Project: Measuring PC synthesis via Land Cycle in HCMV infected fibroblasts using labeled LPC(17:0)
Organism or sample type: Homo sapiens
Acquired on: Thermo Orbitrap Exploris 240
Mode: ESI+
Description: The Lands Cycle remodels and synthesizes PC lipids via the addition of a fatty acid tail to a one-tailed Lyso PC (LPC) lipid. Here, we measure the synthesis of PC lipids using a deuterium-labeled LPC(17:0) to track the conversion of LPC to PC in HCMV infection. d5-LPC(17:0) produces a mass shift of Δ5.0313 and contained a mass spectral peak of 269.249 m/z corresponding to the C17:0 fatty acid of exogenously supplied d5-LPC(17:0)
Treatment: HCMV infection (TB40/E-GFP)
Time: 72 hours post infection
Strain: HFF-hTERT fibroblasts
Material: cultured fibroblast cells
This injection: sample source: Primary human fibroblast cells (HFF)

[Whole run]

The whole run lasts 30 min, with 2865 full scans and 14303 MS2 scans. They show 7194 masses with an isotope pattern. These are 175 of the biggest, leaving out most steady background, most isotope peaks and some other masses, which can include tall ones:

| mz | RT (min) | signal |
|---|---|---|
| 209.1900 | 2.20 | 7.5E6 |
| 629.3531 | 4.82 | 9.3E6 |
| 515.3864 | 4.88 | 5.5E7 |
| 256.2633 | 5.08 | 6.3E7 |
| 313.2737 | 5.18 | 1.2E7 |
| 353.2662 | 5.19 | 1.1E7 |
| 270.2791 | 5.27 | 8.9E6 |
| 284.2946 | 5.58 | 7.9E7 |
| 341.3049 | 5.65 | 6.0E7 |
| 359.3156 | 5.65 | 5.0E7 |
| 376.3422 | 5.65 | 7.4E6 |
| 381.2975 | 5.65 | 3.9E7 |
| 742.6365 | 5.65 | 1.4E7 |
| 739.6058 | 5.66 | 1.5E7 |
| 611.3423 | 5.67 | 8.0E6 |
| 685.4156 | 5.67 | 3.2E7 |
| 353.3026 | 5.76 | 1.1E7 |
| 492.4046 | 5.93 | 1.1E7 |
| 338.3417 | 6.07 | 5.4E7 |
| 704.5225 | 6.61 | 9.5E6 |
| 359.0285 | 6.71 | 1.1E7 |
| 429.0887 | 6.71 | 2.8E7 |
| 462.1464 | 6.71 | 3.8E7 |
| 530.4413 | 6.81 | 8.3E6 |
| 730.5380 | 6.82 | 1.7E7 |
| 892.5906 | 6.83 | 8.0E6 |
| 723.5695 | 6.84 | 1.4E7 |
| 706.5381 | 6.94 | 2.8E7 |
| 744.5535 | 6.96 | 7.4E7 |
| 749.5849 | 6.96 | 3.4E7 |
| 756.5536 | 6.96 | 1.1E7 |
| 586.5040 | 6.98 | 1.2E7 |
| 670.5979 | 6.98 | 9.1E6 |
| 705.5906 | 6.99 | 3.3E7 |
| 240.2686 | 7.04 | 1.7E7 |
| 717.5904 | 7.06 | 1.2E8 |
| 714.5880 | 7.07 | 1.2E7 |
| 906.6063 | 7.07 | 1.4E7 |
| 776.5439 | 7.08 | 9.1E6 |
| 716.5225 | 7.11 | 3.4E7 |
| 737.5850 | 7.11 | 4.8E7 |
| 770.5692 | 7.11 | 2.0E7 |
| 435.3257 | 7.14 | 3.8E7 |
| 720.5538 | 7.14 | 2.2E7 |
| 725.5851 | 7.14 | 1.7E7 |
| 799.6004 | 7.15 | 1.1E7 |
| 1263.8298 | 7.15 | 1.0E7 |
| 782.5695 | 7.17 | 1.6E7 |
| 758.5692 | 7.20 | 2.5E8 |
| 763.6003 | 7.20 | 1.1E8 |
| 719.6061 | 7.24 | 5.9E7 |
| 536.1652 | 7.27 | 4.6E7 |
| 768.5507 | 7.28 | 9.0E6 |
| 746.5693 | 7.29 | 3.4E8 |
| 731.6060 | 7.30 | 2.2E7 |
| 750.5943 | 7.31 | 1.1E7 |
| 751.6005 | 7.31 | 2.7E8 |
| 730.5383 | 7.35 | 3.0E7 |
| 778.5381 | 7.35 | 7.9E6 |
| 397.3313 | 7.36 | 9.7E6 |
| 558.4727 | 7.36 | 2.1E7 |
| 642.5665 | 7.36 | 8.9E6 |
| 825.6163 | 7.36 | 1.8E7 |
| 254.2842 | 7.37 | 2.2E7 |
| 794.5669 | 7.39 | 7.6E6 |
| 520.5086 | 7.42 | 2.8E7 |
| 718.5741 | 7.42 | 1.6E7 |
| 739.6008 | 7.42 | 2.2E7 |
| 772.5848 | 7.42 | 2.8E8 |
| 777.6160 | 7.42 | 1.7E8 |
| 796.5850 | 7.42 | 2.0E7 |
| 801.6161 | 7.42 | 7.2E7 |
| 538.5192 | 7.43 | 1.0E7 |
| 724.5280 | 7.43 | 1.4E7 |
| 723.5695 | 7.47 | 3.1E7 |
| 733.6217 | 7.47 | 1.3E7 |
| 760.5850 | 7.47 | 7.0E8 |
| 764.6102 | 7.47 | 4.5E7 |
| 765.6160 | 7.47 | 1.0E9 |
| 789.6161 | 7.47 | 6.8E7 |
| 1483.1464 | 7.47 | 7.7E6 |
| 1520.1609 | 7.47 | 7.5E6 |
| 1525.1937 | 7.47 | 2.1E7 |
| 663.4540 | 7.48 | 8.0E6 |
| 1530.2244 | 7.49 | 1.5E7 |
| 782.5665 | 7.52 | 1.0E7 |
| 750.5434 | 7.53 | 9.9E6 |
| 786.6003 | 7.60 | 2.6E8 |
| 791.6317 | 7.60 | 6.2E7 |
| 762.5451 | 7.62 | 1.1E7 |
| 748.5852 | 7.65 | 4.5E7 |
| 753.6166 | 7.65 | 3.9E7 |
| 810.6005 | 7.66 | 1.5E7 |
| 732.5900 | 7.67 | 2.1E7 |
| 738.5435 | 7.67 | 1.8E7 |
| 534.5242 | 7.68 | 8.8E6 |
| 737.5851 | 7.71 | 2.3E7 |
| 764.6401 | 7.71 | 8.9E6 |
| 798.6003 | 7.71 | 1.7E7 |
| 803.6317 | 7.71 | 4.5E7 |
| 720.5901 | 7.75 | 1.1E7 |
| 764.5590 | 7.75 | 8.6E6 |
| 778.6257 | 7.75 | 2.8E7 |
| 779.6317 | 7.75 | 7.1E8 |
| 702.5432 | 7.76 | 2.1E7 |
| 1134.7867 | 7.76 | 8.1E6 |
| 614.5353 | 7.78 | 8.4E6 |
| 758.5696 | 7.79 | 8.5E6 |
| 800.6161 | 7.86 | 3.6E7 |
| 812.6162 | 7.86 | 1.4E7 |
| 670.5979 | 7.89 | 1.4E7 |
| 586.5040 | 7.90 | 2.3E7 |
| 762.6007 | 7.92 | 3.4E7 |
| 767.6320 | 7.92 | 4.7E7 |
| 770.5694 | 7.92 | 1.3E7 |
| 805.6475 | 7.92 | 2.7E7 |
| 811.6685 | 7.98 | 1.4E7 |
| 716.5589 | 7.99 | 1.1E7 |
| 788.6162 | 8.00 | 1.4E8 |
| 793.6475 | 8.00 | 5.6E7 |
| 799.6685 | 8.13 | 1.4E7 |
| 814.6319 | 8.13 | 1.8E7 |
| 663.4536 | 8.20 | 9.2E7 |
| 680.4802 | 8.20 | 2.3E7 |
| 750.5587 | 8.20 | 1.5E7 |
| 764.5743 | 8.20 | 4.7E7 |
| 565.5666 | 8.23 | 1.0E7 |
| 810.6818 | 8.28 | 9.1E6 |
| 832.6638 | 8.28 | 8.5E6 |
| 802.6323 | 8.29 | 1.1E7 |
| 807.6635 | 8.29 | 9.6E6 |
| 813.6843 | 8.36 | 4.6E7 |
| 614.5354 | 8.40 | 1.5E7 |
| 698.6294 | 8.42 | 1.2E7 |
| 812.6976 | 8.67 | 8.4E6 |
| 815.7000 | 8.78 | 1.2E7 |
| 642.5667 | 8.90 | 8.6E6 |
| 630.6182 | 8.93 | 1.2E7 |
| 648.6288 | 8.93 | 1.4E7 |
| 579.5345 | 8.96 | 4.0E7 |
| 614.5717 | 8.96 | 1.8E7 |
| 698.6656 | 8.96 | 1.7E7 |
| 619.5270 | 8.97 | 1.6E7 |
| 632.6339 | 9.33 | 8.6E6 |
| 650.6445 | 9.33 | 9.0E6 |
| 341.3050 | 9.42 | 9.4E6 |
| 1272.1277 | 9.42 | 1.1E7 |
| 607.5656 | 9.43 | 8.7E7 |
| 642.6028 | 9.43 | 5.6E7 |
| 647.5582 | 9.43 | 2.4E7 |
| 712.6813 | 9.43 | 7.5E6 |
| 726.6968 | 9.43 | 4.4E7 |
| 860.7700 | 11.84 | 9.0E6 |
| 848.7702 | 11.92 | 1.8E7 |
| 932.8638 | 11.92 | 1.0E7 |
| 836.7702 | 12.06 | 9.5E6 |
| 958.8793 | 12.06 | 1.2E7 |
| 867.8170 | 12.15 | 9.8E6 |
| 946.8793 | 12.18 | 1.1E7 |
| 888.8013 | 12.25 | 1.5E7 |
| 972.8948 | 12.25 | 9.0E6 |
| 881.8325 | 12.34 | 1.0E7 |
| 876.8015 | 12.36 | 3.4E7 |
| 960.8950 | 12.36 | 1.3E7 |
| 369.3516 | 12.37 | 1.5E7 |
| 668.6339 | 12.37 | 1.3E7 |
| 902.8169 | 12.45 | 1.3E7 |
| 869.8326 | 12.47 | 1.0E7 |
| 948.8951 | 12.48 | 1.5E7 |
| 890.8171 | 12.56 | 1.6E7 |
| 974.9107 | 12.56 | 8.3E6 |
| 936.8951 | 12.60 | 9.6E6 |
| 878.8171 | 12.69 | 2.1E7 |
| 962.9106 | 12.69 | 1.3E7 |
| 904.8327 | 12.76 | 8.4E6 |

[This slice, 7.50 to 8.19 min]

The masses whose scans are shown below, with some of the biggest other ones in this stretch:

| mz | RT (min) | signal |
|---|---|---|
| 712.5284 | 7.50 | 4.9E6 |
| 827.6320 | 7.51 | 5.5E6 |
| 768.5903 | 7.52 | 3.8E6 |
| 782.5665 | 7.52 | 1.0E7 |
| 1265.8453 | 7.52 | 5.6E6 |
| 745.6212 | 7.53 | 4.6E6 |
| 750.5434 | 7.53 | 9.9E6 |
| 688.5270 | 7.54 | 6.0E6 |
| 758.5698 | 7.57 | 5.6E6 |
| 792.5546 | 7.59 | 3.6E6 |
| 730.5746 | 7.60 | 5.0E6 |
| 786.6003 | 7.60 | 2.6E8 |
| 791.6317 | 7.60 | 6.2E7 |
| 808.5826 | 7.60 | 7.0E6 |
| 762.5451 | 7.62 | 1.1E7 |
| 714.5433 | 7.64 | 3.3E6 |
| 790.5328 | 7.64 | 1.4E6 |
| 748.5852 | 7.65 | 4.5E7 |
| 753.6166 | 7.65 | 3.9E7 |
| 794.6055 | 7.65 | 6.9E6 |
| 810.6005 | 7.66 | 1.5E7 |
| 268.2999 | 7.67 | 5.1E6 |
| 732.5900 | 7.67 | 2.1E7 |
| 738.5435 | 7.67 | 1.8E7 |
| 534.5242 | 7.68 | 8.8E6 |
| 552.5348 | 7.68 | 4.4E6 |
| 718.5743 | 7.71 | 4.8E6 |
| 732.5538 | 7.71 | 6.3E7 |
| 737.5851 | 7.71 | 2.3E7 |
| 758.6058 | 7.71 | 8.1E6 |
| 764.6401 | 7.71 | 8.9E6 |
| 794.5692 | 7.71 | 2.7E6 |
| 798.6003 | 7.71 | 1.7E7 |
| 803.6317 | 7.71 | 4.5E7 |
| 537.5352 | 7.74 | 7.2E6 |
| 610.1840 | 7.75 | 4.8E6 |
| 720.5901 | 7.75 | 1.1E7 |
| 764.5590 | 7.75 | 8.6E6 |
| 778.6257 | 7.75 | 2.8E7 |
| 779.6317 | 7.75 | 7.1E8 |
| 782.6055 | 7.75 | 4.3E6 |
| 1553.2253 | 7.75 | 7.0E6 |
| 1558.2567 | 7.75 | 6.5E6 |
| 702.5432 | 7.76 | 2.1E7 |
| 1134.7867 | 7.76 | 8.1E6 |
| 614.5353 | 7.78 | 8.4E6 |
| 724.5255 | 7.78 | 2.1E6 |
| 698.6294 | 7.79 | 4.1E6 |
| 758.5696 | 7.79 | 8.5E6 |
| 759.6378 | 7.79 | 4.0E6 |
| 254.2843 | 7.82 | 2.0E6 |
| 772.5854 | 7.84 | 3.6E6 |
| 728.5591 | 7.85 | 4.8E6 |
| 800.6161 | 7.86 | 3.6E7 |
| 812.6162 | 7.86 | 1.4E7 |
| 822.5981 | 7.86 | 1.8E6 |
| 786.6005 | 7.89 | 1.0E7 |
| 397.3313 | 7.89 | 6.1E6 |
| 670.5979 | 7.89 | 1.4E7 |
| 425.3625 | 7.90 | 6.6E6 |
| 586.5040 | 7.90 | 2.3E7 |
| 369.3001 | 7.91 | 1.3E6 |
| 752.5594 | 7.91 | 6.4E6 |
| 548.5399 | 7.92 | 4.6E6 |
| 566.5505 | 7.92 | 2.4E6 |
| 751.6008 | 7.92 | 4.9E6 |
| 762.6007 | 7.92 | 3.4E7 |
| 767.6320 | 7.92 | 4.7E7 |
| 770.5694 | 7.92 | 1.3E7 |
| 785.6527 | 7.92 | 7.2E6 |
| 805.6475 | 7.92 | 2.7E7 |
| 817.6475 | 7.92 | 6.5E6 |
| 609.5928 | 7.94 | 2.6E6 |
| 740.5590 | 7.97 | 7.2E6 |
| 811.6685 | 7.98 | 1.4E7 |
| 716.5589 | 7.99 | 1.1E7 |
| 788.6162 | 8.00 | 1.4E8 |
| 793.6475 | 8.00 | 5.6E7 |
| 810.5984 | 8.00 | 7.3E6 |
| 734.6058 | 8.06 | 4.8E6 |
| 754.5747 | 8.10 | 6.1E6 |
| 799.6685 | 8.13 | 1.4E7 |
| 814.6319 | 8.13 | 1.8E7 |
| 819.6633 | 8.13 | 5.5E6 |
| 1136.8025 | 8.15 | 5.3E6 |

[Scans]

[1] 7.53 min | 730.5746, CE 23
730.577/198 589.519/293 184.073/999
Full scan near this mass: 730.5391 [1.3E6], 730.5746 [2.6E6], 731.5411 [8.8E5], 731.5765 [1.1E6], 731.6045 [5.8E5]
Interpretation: The ion is C41H81NO7P+. Class: Glycerophospholipids.
Annotated peaks:
- 730.577 precursor
- 589.519 C38H69O4+
- 184.073 C5H15NO4P+

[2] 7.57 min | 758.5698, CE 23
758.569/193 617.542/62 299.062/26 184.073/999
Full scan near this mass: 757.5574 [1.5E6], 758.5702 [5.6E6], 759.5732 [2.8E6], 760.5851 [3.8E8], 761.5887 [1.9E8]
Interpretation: PC 34:2, C42H80NO8P, [M+H]+; phosphatidylcholine by its class-specific fragments.
Annotated peaks:
- 758.569 precursor
- 184.073 C5H15NO4P+

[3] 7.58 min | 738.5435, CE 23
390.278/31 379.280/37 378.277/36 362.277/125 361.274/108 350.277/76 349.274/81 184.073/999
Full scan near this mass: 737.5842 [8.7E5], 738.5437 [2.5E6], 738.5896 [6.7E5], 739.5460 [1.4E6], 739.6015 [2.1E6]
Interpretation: [M+H]+ of PC O-34:5, C42H76NO7P (rule-based lipid annotation).
Annotated peaks:
- 361.274 C23H37O3+
- 349.274 C22H37O3+
- 184.073 C5H15NO4P+

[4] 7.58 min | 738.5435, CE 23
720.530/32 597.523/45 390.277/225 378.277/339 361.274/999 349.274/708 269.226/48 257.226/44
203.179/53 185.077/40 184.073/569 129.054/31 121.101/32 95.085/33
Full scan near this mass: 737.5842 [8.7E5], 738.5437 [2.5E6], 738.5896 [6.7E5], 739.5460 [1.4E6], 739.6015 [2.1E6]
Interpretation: [M+H]+ of PC O-34:5, C42H76NO7P (rule-based lipid annotation).
Annotated peaks:
- 597.523 C40H69O3+
- 390.277 C20H41NO4P+
- 378.277 C19H41NO4P+
- 361.274 C23H37O3+
- 349.274 C22H37O3+
- 269.226 C20H29+
- 257.226 C19H29+
- 203.179 C15H23+
- 184.073 C5H15NO4P+

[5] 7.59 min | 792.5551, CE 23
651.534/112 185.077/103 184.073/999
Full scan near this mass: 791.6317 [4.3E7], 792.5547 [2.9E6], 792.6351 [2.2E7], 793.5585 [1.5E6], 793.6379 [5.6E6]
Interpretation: The ion is C45H79NO8P+. Class: Glycerophospholipids.
Annotated peaks:
- 651.534 C43H71O4+
- 184.073 C5H15NO4P+

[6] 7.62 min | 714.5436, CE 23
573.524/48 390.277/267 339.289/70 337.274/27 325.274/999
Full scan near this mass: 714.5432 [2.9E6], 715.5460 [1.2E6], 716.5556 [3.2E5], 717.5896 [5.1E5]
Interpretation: The ion is C40H77NO7P+. Class: Glycerophospholipids.
Annotated peaks:
- 573.524 C38H69O3+
- 390.277 C20H41NO4P+
- 339.289 C21H39O3+
- 325.274 C20H37O3+

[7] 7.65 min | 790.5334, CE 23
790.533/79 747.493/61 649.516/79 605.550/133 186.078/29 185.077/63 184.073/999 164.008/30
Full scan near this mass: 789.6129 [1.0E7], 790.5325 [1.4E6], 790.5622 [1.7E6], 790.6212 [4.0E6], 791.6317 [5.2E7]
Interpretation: The ion is C43H78NNaO8P+. Class: Glycerophospholipids. This ion alone may not settle the call.
Annotated peaks:
- 790.533 precursor
- 747.493 C41H73NaO8P+ loss of C2H5N
- 605.550 C39H73O4+

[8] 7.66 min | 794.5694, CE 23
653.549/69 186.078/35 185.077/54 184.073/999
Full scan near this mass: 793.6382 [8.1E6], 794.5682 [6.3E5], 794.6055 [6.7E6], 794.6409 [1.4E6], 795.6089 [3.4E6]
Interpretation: The ion is C45H81NO8P+. Class: Glycerophospholipids.
Annotated peaks:
- 653.549 C43H73O4+
- 184.073 C5H15NO4P+

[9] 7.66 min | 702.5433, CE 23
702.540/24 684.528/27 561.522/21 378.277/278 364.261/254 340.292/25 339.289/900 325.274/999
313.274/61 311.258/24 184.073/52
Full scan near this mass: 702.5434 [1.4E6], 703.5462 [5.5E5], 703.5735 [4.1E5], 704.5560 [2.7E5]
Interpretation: C39H77NO7P+; most likely C39H76NO7P as [M+H]+. No structure assigned. Class: Glycerophospholipids.
Annotated peaks:
- 702.540 precursor
- 378.277 C19H41NO4P+
- 364.261 C18H39NO4P+
- 339.289 C21H39O3+
- 325.274 C20H37O3+
- 313.274 C19H37O3+
- 184.073 C5H15NO4P+

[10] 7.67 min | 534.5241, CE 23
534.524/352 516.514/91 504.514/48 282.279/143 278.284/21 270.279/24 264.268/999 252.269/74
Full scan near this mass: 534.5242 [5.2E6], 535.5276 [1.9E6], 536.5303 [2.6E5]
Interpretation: The ion is C35H68NO2+. Class: Sphingolipids.
Annotated peaks:
- 534.524 precursor
- 516.514 C35H66NO+ loss of H2O
- 504.514 C34H66NO+ loss of CH2O
- 282.279 C18H36NO+
- 264.268 C18H34N+
- 252.269 C17H34N+

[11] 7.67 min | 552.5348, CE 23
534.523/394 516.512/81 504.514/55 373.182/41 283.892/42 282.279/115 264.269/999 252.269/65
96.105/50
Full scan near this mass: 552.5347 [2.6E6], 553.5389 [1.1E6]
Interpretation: Fragments are those of a ceramide. Mass fits Cer 18:1;O2/17:0, C35H69NO3, as [M+H]+.
Annotated peaks:
- 534.523 C35H68NO2+ loss of H2O
- 504.514 C34H66NO+ loss of CH4O2
- 282.279 C18H36NO+
- 264.269 C18H34N+
- 252.269 C17H34N+

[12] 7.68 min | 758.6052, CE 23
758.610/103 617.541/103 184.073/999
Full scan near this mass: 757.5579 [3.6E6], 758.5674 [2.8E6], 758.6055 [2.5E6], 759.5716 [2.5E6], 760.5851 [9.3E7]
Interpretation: C43H85NO7P+; most likely C43H84NO7P as [M+H]+. No structure assigned.
Annotated peaks:
- 758.610 precursor
- 184.073 C5H15NO4P+

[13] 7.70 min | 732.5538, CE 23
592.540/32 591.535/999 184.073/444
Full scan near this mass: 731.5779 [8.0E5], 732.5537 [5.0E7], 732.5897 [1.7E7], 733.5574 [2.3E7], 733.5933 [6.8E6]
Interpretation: The ion is C40H79NO8P+. Class: Glycerophospholipids.
Annotated peaks:
- 591.535 C38H71O4+
- 184.073 C5H15NO4P+

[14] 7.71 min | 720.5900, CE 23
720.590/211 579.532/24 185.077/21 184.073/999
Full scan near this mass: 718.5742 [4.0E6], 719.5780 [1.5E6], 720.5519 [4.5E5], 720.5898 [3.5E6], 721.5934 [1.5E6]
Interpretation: The ion is C40H83NO7P+. Class: Glycerophospholipids.
Annotated peaks:
- 720.590 precursor
- 184.073 C5H15NO4P+

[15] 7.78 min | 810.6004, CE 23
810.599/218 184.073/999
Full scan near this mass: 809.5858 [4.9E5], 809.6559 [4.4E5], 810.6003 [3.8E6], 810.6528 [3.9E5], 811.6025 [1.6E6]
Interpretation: Lipid PC 38:4 (C46H84NO8P, [M+H]+); chains and positions are not fixed.
Annotated peaks:
- 810.599 precursor
- 184.073 C5H15NO4P+

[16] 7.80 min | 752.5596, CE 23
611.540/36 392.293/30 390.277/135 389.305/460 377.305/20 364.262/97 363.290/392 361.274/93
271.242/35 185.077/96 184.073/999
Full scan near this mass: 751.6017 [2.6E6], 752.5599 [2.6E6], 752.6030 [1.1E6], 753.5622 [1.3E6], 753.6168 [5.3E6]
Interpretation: The ion is C43H79NO7P+. Class: Glycerophospholipids.
Annotated peaks:
- 390.277 C20H41NO4P+
- 389.305 C25H41O3+
- 364.262 C18H39NO4P+
- 363.290 C23H39O3+
- 361.274 C23H37O3+
- 184.073 C5H15NO4P+

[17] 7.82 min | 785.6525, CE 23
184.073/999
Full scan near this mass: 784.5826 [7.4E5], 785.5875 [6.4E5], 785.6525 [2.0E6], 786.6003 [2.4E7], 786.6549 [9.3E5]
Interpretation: Lipid SM 40:2;O2 (C45H89N2O6P, [M+H]+); chains and positions are not fixed.
Annotated peaks:
- 184.073 C5H15NO4P+

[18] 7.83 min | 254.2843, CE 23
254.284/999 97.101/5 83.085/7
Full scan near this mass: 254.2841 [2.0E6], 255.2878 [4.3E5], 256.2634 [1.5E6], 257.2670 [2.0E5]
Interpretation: The ion is C17H36N+.
Annotated peaks:
- 254.284 precursor
- 97.101 C7H13+
- 83.085 C6H11+

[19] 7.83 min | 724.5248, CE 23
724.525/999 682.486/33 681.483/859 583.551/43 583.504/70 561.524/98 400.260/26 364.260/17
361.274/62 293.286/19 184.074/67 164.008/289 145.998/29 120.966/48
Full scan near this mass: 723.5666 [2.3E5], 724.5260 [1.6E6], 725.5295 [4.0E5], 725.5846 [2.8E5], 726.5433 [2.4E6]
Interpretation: Elutes with scan 9, and the two masses fit one molecule, C39H76NO7P, as [M+H]+ there and [M+Na]+ here. So this ion is probably C39H76NNaO7P+.
Annotated peaks:
- 724.525 precursor
- 681.483 C37H71NaO7P+ loss of C2H5N
- 583.504 C37H68NaO3+
- 561.524 C37H69O3+
- 361.274 C23H37O3+
- 164.008 C2H8NNaO4P+

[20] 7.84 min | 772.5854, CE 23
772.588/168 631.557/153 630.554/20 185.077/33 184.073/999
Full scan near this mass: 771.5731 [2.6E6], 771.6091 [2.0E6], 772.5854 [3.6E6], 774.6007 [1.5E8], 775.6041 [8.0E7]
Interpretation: The ion is C43H83NO8P+. Class: Glycerophospholipids.
Annotated peaks:
- 772.588 precursor
- 184.073 C5H15NO4P+

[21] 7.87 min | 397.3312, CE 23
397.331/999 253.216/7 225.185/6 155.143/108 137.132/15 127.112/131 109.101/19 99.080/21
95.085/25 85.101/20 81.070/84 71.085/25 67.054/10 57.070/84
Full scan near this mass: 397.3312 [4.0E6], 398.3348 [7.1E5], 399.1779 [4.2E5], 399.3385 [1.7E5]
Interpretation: The ion is C24H45O4+. Class: Fatty Acyls. Possibly formed in the source.
Annotated peaks:
- 397.331 precursor
- 253.216 C16H29O2+
- 225.185 C14H25O2+
- 155.143 C10H19O+
- 137.132 C10H17+
- 127.112 C8H15O+
- 109.101 C8H13+
- 99.080 C6H11O+
- 95.085 C7H11+
- 85.101 C6H13+
- 81.070 C6H9+
- 71.085 C5H11+
- 67.054 C5H7+
- 57.070 C4H9+

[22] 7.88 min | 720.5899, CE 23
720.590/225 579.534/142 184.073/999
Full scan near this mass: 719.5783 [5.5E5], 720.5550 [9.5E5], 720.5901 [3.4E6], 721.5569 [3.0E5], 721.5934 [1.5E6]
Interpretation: C40H83NO7P+; most likely C40H82NO7P as [M+H]+. No structure assigned. Class: Glycerophospholipids.
Annotated peaks:
- 720.590 precursor
- 579.534 C37H71O4+
- 184.073 C5H15NO4P+

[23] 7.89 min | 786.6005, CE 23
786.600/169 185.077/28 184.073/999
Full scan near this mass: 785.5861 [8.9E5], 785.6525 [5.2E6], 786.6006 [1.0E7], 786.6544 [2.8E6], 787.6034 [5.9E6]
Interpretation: The ion is C44H85NO8P+. Class: Glycerophospholipids.
Annotated peaks:
- 786.600 precursor
- 184.073 C5H15NO4P+

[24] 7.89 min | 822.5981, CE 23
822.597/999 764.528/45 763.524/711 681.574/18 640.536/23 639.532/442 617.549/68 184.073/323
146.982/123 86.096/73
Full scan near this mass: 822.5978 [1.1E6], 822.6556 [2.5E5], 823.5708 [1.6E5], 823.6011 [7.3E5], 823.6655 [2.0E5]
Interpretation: Tentative composition C45H86NNaO8P+.
Annotated peaks:
- 822.597 precursor
- 763.524 C42H77NaO8P+ loss of C3H9N
- 146.982 C2H5NaO4P+
- 86.096 C5H12N+

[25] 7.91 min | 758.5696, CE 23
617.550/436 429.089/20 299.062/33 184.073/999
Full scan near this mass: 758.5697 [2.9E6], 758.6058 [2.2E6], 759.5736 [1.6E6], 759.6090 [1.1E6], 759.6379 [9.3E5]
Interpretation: The ion is C42H81NO8P+. Class: Glycerophospholipids.
Annotated peaks:
- 617.550 C40H73O4+
- 184.073 C5H15NO4P+

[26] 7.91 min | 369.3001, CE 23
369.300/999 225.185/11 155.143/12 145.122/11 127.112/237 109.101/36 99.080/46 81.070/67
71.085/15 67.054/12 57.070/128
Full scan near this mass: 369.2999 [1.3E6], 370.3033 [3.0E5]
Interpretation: The ion is C22H41O4+. Class: Fatty Acyls.
Annotated peaks:
- 369.300 precursor
- 225.185 C14H25O2+
- 155.143 C10H19O+
- 145.122 C8H17O2+
- 127.112 C8H15O+
- 109.101 C8H13+
- 99.080 C6H11O+
- 81.070 C6H9+
- 71.085 C5H11+
- 67.054 C5H7+
- 57.070 C4H9+

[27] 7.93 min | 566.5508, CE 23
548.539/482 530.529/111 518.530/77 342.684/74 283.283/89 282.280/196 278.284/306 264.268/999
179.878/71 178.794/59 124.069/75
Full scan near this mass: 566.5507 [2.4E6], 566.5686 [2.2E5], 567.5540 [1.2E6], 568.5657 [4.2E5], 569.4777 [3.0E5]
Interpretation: ceramide; Cer 36:1;O2; C36H71NO3; [M+H]+.
Annotated peaks:
- 548.539 C36H70NO2+ loss of H2O
- 530.529 C36H68NO+ loss of 2 H2O
- 518.530 C35H68NO+ loss of CH4O2
- 282.280 C18H36NO+
- 278.284 C19H36N+
- 264.268 C18H34N+

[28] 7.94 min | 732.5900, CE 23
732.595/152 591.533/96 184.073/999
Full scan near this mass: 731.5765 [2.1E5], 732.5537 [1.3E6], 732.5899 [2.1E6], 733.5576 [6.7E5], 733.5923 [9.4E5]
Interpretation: Lipid PC O-33:1 (C41H82NO7P, [M+H]+); chains and positions are not fixed.
Annotated peaks:
- 732.595 precursor
- 184.073 C5H15NO4P+

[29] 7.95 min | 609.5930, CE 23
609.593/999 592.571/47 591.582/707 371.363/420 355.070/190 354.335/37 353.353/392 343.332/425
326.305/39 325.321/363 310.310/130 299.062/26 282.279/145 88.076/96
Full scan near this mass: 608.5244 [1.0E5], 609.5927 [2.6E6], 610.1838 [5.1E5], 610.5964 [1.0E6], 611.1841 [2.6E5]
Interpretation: C38H77N2O3+; most likely C38H76N2O3 as [M+H]+. No structure assigned.
Annotated peaks:
- 609.593 precursor
- 591.582 C38H75N2O2+ loss of H2O
- 371.363 C22H47N2O2+
- 353.353 C22H45N2O+
- 343.332 C20H43N2O2+
- 326.305 C20H40NO2+
- 325.321 C20H41N2O+
- 310.310 C20H40NO+
- 282.279 C18H36NO+
- 88.076 C4H10NO+

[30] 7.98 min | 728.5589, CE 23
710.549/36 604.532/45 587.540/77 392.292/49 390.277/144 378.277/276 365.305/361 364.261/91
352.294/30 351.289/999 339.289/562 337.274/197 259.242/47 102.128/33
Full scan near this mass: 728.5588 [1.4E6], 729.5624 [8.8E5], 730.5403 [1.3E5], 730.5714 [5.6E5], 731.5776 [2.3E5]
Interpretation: C41H79NO7P+; most likely C41H78NO7P as [M+H]+. No structure assigned. Class: Glycerophospholipids.
Annotated peaks:
- 587.540 C39H71O3+
- 392.292 C20H43NO4P+
- 390.277 C20H41NO4P+
- 378.277 C19H41NO4P+
- 365.305 C23H41O3+
- 364.261 C18H39NO4P+
- 351.289 C22H39O3+
- 339.289 C21H39O3+
- 337.274 C21H37O3+
- 259.242 C19H31+

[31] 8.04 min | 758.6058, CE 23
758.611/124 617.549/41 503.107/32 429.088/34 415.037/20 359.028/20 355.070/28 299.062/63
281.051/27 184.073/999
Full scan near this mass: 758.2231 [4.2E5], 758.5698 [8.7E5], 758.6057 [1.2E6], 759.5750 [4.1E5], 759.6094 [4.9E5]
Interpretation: Tentative composition C43H85NO7P+.
Annotated peaks:
- 758.611 precursor
- 617.549 C40H73O4+
- 184.073 C5H15NO4P+

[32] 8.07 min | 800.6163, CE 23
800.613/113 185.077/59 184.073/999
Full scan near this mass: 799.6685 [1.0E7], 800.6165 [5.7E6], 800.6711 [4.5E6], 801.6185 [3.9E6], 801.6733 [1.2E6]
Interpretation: C45H87NO8P+; most likely C45H86NO8P as [M+H]+. No structure assigned. Class: Glycerophospholipids.
Annotated peaks:
- 800.613 precursor
- 184.073 C5H15NO4P+

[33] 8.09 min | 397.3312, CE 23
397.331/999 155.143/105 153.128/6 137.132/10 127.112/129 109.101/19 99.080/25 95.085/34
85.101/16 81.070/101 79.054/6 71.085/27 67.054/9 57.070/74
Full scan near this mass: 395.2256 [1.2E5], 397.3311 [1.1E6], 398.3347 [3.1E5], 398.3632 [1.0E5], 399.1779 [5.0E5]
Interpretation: The ion is C24H45O4+. Class: Fatty Acyls. Possibly formed in the source.
Annotated peaks:
- 397.331 precursor
- 155.143 C10H19O+
- 153.128 C10H17O+
- 137.132 C10H17+
- 127.112 C8H15O+
- 109.101 C8H13+
- 99.080 C6H11O+
- 95.085 C7H11+
- 85.101 C6H13+
- 81.070 C6H9+
- 79.054 C6H7+
- 71.085 C5H11+
- 67.054 C5H7+
- 57.070 C4H9+

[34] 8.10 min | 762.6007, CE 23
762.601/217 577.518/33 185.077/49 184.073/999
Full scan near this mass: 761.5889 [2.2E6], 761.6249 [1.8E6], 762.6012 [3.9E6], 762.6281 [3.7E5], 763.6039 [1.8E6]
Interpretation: PC 34:0, C42H84NO8P, [M+H]+; phosphatidylcholine by its class-specific fragments. Sum composition; the individual chains are not resolved.
Annotated peaks:
- 762.601 precursor
- 184.073 C5H15NO4P+

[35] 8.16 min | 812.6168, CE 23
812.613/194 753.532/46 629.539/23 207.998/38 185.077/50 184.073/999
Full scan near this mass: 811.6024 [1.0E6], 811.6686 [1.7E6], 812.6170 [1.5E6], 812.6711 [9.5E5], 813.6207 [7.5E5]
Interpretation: PC 38:3, C46H86NO8P, [M+H]+; phosphatidylcholine by its class-specific fragments. Only the total of carbons and double bonds is known.
Annotated peaks:
- 812.613 precursor
- 184.073 C5H15NO4P+

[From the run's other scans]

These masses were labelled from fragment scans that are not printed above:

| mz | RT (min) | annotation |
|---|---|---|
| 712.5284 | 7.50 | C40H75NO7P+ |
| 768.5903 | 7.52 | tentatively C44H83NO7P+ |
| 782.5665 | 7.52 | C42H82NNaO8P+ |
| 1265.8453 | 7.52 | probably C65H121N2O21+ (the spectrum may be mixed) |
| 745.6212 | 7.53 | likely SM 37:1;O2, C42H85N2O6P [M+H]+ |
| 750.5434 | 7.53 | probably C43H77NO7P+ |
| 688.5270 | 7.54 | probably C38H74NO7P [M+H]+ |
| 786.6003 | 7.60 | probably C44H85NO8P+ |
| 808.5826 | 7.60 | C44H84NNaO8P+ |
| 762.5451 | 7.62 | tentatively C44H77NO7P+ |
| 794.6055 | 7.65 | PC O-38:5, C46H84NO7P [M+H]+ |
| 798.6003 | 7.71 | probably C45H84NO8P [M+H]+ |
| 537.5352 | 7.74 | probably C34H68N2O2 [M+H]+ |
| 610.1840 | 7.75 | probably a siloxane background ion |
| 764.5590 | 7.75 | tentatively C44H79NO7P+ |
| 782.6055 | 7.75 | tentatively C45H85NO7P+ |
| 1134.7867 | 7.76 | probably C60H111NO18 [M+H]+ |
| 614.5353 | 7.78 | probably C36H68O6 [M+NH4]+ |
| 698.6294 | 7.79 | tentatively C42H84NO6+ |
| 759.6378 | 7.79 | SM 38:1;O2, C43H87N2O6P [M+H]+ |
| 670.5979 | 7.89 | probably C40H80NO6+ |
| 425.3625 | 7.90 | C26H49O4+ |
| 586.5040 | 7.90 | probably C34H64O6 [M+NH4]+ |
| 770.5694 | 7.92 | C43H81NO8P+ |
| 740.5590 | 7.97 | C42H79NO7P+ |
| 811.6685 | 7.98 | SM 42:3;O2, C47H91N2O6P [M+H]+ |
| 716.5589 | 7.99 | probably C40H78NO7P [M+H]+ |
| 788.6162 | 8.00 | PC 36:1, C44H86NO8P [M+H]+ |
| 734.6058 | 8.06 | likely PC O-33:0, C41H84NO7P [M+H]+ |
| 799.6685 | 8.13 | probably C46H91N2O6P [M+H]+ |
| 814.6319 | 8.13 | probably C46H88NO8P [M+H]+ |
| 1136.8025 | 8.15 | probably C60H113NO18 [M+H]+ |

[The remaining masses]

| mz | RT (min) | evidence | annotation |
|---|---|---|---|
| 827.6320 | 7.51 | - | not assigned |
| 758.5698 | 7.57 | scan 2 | PC 34:2, C42H80NO8P [M+H]+ |
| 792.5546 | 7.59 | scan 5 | C45H79NO8P+ |
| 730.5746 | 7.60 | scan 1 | C41H81NO7P+ |
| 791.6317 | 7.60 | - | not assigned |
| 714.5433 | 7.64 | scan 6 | C40H77NO7P+ |
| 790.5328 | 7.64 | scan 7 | probably C43H78NNaO8P+ |
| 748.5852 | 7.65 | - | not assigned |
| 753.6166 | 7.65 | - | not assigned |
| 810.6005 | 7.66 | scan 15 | PC 38:4, C46H84NO8P [M+H]+ |
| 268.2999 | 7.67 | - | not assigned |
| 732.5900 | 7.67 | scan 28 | PC O-33:1, C41H82NO7P [M+H]+ |
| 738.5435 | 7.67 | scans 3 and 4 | PC O-34:5, C42H76NO7P [M+H]+ |
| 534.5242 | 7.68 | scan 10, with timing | probably [M+H-H2O]+ of the molecule that gives 552.5348 (Cer 18:1;O2/17:0) |
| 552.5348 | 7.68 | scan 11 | Cer 18:1;O2/17:0, C35H69NO3 [M+H]+ |
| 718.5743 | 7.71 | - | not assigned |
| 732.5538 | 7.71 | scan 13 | C40H79NO8P+ |
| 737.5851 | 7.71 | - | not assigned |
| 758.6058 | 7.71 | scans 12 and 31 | probably C43H84NO7P [M+H]+ |
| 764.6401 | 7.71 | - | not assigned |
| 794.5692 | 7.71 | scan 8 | C45H81NO8P+ |
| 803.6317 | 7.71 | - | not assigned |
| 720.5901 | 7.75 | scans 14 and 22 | probably C40H82NO7P [M+H]+ |
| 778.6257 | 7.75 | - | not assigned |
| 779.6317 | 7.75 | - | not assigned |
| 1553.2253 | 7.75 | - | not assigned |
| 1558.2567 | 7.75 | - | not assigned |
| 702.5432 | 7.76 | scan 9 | probably C39H76NO7P [M+H]+ |
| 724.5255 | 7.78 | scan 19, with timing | probably [M+Na]+ of the molecule that gives 702.5432 (C39H76NO7P) |
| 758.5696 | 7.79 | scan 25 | C42H81NO8P+ |
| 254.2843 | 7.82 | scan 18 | C17H36N+ |
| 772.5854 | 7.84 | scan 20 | C43H83NO8P+ |
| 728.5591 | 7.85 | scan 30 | probably C41H78NO7P [M+H]+ |
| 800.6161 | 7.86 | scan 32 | probably C45H86NO8P [M+H]+ |
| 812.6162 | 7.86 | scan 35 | PC 38:3, C46H86NO8P [M+H]+ |
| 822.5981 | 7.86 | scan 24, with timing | probably [M+Na]+ of the molecule that gives 800.6161 (C45H86NO8P) |
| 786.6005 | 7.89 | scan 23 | C44H85NO8P+ |
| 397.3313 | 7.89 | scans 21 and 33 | C24H45O4+ |
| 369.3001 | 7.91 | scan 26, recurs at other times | C22H41O4+ (perhaps background, or a peak's tail) |
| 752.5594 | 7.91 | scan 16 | C43H79NO7P+ |
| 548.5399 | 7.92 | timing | probably [M+H-H2O]+ of the molecule that gives 566.5505 (Cer 36:1;O2) |
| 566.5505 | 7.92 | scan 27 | Cer 36:1;O2, C36H71NO3 [M+H]+ |
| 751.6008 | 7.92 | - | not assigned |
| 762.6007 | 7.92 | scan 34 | PC 34:0, C42H84NO8P [M+H]+ |
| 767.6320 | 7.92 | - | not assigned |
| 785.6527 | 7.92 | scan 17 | SM 40:2;O2, C45H89N2O6P [M+H]+ |
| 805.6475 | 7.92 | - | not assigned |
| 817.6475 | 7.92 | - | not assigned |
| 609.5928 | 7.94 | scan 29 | probably C38H76N2O3 [M+H]+ |
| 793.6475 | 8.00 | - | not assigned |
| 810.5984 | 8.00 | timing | probably [M+Na]+ of the molecule that gives 788.6162 (PC 36:1) |
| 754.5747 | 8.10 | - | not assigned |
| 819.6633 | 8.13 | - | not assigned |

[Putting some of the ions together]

- At 7.68 min, 2 masses probably come from one molecule, Cer 18:1;O2/17:0 (C35H69NO3): 552.5348 [M+H]+ and 534.5242 [M+H-H2O]+.
- At 7.76 min, 2 masses probably come from one molecule, C39H76NO7P: 702.5432 [M+H]+ and 724.5255 [M+Na]+.
- At 7.86 min, 2 masses probably come from one molecule, C45H86NO8P: 800.6161 [M+H]+ and 822.5981 [M+Na]+.
- At 7.92 min, 2 masses probably come from one molecule, Cer 36:1;O2 (C36H71NO3): 566.5505 [M+H]+ and 548.5399 [M+H-H2O]+.
- At 8.00 min, 2 masses probably come from one molecule, PC 36:1 (C44H86NO8P): 788.6162 [M+H]+ and 810.5984 [M+Na]+.